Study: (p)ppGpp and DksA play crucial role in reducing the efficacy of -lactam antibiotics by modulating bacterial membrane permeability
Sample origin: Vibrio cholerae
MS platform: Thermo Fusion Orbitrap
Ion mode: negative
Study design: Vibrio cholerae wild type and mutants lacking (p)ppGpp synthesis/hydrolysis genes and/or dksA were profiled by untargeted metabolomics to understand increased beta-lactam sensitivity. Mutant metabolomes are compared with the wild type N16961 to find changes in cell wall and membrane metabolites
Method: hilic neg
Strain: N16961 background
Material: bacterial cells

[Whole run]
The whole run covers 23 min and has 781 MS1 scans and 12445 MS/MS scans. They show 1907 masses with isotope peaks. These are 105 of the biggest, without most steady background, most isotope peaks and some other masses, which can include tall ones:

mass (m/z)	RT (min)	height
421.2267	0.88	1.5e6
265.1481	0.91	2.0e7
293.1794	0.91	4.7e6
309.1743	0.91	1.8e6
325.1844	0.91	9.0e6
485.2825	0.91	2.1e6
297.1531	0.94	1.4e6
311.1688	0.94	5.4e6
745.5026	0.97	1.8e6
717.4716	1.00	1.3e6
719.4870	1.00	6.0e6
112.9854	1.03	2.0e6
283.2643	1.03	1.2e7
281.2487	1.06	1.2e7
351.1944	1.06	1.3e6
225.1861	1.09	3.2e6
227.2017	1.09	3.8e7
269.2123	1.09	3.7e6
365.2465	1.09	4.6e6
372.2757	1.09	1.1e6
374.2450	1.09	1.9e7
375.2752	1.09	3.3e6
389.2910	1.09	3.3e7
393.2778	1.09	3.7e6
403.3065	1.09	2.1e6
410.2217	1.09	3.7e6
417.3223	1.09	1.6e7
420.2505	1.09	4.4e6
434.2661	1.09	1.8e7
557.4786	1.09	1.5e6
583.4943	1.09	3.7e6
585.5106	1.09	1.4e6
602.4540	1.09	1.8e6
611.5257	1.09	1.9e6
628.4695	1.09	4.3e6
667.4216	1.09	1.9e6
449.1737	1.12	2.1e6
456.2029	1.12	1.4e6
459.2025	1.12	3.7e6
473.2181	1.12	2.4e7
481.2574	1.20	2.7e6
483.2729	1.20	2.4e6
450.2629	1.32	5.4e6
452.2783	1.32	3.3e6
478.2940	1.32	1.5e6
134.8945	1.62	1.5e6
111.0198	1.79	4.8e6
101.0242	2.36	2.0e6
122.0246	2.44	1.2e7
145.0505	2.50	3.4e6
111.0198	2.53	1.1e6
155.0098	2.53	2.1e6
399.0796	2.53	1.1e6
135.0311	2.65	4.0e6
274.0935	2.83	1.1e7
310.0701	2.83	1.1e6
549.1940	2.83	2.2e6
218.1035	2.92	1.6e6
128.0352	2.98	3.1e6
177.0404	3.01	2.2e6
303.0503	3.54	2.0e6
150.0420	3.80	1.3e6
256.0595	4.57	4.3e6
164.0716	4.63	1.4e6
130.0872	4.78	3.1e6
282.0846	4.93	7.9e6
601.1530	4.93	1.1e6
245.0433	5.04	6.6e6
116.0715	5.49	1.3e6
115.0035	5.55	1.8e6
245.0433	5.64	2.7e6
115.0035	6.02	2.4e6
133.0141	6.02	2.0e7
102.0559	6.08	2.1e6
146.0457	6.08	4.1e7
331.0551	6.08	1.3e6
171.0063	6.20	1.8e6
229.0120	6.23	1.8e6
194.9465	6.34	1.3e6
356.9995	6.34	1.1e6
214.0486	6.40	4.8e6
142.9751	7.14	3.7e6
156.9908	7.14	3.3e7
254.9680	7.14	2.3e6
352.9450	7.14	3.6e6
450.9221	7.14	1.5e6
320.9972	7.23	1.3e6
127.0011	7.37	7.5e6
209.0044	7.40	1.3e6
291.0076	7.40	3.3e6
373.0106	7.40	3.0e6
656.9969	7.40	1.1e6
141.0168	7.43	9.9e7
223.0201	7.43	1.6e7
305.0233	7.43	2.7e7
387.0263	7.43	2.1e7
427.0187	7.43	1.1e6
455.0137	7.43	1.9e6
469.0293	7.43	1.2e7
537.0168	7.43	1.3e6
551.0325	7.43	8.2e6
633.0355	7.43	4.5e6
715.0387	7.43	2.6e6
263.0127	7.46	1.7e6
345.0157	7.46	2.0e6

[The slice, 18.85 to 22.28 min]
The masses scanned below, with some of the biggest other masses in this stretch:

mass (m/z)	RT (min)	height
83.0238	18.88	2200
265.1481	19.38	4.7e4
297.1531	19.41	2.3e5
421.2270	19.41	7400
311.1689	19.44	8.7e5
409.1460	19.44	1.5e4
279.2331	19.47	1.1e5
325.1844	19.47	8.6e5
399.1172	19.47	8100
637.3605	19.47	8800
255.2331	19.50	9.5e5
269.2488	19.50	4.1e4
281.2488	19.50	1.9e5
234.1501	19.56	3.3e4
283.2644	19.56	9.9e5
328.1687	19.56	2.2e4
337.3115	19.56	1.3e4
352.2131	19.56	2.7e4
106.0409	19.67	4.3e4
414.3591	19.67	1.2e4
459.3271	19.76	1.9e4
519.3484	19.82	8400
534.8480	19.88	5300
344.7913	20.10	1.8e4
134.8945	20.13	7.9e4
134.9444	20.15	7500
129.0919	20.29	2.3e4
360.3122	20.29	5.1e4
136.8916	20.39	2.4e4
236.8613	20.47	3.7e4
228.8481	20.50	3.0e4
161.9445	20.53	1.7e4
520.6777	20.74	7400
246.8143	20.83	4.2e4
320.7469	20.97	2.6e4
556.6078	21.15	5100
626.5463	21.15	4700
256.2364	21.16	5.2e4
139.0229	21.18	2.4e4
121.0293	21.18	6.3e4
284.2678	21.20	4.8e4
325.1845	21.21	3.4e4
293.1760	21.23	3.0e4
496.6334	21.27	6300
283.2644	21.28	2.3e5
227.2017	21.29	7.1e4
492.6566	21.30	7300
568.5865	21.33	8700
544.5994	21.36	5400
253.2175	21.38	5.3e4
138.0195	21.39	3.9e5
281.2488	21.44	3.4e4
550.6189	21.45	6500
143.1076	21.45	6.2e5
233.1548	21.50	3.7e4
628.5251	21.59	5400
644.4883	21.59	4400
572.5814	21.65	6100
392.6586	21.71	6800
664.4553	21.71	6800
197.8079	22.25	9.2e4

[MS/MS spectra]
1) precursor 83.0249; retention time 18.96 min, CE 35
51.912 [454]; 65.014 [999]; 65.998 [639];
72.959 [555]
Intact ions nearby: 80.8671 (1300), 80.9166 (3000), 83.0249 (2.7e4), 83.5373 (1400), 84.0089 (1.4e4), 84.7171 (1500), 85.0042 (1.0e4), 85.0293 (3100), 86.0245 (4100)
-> Ion formula C3H3N2O-; adduct and structure open.
Candidates for C3H4N2O [M-H]-, with the chance of each:
  Cyanoacetamide, N#CCC(N)=O, p=0.25
  1,3-Dihydroimidazol-2-one, O=c1[nH]cc[nH]1, p=0.03
  none of these, p=0.72

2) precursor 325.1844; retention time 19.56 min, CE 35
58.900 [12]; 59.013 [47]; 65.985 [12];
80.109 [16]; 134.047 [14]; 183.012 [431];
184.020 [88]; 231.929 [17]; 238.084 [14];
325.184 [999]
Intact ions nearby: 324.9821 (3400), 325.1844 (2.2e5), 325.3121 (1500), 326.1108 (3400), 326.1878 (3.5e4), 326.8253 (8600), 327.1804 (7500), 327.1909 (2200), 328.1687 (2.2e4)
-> Likely formula C18H30O3S ([M-H]-, ion C18H29O3S-). Likely class: Benzene and substituted derivatives.
Candidates for C18H30O3S [M-H]-, with the chance of each:
  4-dodecan-2-ylbenzenesulfonic acid, CCCCCCCCCCC(C)c1ccc(S(=O)(=O)O)cc1, p=0.24
  4-dodecan-3-ylbenzenesulfonic acid, CCCCCCCCCC(CC)c1ccc(S(=O)(=O)O)cc1, p=0.23
  Dodecylbenzenesulfonic acid, CCCCCCCCCCCCc1ccc(S(=O)(=O)O)cc1, p=0.05
  none of these, p=0.48

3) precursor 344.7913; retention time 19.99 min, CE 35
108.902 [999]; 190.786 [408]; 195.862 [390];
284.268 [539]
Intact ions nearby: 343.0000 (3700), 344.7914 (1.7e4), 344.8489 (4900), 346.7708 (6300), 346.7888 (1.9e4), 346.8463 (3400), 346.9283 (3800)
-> Likely inorganic or metal-containing ion.

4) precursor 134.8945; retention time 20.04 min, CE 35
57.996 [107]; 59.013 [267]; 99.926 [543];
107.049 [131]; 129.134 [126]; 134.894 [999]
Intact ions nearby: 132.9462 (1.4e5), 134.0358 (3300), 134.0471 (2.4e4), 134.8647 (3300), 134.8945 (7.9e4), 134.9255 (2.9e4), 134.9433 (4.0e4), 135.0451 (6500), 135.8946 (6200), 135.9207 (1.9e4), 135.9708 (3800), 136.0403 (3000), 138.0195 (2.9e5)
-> No confident formula. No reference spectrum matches. The spectrum may be mixed.

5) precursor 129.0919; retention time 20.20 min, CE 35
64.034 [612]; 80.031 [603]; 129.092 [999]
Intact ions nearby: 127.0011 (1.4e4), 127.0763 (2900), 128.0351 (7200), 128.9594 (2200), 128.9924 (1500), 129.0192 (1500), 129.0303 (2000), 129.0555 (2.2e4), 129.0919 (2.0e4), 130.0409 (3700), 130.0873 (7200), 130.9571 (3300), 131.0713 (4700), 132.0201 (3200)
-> Best ion formula, uncertain: C7H13O2-. This scan alone may not settle the call. The spectrum may be mixed.

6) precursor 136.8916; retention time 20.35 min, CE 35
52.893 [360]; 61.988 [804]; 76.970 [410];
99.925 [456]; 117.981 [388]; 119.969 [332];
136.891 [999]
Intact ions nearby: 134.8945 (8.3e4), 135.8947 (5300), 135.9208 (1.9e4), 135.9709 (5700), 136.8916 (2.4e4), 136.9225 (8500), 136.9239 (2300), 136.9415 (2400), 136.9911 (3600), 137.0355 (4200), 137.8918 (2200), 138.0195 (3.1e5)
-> Likely inorganic or metal-containing ion. The spectrum may be mixed.

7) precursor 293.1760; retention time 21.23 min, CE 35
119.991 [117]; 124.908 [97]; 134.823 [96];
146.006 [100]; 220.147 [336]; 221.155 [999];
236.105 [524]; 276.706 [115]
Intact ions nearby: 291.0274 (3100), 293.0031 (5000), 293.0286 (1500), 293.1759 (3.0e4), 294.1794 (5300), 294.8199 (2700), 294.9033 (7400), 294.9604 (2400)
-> Formula candidates: C17H25O4- 0.86. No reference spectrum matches.

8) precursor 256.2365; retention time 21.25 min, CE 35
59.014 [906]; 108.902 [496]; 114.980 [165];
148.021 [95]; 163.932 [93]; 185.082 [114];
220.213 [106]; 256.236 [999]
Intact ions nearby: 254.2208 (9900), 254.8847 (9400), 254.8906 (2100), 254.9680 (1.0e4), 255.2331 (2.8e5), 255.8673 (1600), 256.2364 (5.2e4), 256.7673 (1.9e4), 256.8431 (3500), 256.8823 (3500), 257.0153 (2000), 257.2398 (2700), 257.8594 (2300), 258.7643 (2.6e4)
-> Ion formula C16H31O2-; adduct and structure open. What was isolated is the M+1 isotope of that ion.

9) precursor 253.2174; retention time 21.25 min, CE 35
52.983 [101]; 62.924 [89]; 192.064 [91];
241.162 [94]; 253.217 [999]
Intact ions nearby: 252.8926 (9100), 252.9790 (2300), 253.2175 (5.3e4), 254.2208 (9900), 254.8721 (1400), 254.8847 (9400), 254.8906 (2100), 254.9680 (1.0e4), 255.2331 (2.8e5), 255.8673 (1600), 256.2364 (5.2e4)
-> Best ion formula, uncertain: C16H29O2-.

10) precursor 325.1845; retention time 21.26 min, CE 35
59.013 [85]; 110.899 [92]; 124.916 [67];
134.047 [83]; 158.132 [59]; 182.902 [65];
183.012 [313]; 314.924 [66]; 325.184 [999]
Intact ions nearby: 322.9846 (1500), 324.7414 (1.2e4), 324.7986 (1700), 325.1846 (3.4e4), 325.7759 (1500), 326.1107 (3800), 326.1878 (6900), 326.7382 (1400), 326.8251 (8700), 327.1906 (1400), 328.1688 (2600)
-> Best ion formula, uncertain: C18H29O3S-. Likely class: Benzene and substituted derivatives.
Candidates for C18H30O3S [M-H]-, with the chance of each:
  2-dodecylbenzenesulfonic acid, CCCCCCCCCCCCc1ccccc1S(=O)(=O)O, p=0.27
  4-dodecan-3-ylbenzenesulfonic acid, CCCCCCCCCC(CC)c1ccc(S(=O)(=O)O)cc1, p=0.08
  Dodecylbenzenesulfonic acid, CCCCCCCCCCCCc1ccc(S(=O)(=O)O)cc1, p=0.06
  none of these, p=0.59

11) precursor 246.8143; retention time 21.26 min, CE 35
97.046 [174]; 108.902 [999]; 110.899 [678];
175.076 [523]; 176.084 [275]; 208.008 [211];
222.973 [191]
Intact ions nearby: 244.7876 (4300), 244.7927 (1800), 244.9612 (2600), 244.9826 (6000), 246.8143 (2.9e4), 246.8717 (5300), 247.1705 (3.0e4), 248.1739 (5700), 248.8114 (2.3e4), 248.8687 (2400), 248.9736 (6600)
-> Likely inorganic or metal-containing ion. This scan alone may not settle the call. The spectrum may be mixed.

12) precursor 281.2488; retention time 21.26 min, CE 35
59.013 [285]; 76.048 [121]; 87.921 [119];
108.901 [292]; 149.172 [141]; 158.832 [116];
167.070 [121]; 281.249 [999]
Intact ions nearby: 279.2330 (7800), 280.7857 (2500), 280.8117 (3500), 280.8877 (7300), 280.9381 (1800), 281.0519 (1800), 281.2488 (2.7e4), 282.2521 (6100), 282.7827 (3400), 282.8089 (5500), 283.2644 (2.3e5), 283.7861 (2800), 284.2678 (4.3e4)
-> Best ion formula, uncertain: C18H33O2-. This scan alone may not settle the call.

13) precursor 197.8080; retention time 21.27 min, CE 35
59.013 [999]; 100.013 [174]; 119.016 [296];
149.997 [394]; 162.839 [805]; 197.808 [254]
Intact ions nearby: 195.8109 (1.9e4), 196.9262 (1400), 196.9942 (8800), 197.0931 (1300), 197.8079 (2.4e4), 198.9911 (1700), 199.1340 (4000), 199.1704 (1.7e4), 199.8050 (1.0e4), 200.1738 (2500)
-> Likely inorganic or metal-containing ion. This scan alone may not settle the call.

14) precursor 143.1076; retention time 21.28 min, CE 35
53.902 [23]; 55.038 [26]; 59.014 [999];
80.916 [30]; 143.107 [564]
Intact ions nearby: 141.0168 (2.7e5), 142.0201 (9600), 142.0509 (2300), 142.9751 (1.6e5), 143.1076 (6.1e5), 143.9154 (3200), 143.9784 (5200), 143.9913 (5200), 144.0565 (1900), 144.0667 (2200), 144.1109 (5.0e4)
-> Likely formula C8H16O2 ([M-H]-, ion C8H15O2-).
Candidates for C8H16O2 [M-H]-, with the chance of each:
  Hexyl acetate, CCCCCCOC(C)=O, p=0.25
  none of these, p=0.75

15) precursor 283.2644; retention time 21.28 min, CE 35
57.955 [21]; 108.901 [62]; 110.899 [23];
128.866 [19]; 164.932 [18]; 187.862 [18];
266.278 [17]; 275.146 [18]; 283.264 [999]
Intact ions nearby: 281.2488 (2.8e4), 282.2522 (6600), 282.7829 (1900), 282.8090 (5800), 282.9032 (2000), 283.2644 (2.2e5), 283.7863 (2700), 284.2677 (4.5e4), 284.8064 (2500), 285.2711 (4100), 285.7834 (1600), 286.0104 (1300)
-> Best ion formula, uncertain: C18H35O2-.

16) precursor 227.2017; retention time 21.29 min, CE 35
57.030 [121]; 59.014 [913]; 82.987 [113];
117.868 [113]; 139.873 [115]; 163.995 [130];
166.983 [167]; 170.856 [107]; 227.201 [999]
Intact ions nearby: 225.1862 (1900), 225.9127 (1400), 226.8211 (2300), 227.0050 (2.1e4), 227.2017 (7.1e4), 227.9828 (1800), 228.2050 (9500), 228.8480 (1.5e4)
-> Likely formula C14H28O2 ([M-H]-, ion C14H27O2-).

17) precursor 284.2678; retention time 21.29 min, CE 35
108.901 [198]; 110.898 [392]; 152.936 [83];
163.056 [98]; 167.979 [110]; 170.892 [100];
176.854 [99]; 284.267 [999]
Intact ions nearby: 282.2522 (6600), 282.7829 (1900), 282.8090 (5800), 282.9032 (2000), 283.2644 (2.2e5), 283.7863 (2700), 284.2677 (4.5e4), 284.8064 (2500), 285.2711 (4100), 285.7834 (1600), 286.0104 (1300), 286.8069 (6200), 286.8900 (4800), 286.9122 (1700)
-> Best ion formula, uncertain: C18H35O2-. What was isolated is the M+1 isotope of that ion.

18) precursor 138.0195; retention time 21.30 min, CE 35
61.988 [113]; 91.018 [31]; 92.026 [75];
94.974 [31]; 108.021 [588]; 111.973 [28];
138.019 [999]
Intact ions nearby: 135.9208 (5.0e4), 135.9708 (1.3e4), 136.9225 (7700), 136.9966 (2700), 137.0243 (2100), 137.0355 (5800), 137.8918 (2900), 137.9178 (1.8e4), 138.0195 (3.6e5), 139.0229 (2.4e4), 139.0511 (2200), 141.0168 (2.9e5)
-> Ion formula C6H4NO3-; adduct and structure open.

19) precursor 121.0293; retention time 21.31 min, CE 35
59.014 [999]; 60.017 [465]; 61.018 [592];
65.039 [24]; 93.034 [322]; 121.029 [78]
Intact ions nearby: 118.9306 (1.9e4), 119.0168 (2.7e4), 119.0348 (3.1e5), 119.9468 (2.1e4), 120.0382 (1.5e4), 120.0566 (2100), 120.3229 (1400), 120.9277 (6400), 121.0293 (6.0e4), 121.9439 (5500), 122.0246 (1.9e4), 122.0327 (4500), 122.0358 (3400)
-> Precursor loses CO to 93.034. Likely formula C7H6O2 ([M-H]-, ion C7H5O2-).

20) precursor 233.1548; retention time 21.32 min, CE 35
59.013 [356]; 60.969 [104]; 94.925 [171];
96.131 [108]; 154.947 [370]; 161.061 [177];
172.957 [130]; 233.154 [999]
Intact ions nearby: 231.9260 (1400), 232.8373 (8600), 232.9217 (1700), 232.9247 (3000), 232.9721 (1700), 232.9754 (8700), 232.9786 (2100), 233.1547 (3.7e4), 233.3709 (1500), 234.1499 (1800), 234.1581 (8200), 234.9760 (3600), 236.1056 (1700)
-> Ion formula C15H21O2-; adduct and structure open. This scan alone may not settle the call.

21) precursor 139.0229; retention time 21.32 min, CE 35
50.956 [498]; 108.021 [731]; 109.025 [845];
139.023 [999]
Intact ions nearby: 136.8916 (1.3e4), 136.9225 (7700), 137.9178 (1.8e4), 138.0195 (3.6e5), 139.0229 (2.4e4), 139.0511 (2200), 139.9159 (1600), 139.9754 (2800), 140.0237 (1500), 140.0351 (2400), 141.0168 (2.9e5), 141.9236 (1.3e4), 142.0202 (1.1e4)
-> Ion formula C6H4NO3-; adduct and structure open. What was isolated is the M+1 isotope of that ion.

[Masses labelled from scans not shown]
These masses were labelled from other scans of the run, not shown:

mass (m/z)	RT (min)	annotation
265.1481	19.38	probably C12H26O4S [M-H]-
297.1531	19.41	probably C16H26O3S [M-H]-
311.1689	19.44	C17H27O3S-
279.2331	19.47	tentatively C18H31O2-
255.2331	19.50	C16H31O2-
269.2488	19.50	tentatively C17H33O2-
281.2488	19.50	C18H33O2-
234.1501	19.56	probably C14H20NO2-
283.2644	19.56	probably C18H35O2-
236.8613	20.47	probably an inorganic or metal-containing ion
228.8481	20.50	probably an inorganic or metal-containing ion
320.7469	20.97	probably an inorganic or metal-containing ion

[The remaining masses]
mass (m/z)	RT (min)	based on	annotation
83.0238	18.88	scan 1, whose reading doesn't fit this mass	unlabelled
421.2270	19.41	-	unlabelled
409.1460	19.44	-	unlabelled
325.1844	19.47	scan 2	probably C18H30O3S [M-H]-
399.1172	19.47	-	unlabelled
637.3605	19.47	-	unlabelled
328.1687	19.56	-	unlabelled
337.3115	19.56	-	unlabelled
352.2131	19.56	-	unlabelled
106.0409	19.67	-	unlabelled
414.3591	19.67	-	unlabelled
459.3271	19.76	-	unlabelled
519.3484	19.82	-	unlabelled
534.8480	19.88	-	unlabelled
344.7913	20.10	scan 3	probably an inorganic or metal-containing ion
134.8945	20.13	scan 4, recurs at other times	unlabelled (perhaps background, or a peak's tail)
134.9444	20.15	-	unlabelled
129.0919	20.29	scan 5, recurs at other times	tentatively C7H13O2- (the spectrum may be mixed) (perhaps background, or a peak's tail)
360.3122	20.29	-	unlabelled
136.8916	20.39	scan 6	probably an inorganic or metal-containing ion
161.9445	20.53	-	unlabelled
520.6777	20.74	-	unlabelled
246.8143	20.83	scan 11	probably an inorganic or metal-containing ion
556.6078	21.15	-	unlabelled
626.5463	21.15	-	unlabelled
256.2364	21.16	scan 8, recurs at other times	perhaps an isotope peak of C16H31O2- (perhaps background, or a peak's tail)
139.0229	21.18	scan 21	perhaps an isotope peak of C6H4NO3-
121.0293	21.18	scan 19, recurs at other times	probably C7H6O2 [M-H]- (perhaps background, or a peak's tail)
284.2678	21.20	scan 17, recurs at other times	perhaps an isotope peak of C18H35O2- (perhaps background, or a peak's tail)
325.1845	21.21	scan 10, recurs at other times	tentatively C18H29O3S- (perhaps background, or a peak's tail)
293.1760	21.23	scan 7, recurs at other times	unlabelled (perhaps background, or a peak's tail)
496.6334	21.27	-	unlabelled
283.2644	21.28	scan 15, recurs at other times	tentatively C18H35O2- (perhaps background, or a peak's tail)
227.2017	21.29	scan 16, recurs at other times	probably C14H28O2 [M-H]- (perhaps background, or a peak's tail)
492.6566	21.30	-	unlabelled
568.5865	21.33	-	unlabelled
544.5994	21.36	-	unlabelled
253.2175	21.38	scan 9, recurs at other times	tentatively C16H29O2- (perhaps background, or a peak's tail)
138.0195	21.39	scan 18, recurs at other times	probably C6H4NO3- (perhaps background, or a peak's tail)
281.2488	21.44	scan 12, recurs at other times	tentatively C18H33O2- (perhaps background, or a peak's tail)
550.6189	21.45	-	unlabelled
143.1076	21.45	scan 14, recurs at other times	probably C8H16O2 [M-H]- (perhaps background, or a peak's tail)
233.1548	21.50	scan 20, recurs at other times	probably C15H21O2- (perhaps background, or a peak's tail)
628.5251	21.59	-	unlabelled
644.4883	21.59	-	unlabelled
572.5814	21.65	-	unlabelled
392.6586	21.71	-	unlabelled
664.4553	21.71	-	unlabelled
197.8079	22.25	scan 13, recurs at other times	probably an inorganic or metal-containing ion (perhaps background, or a peak's tail)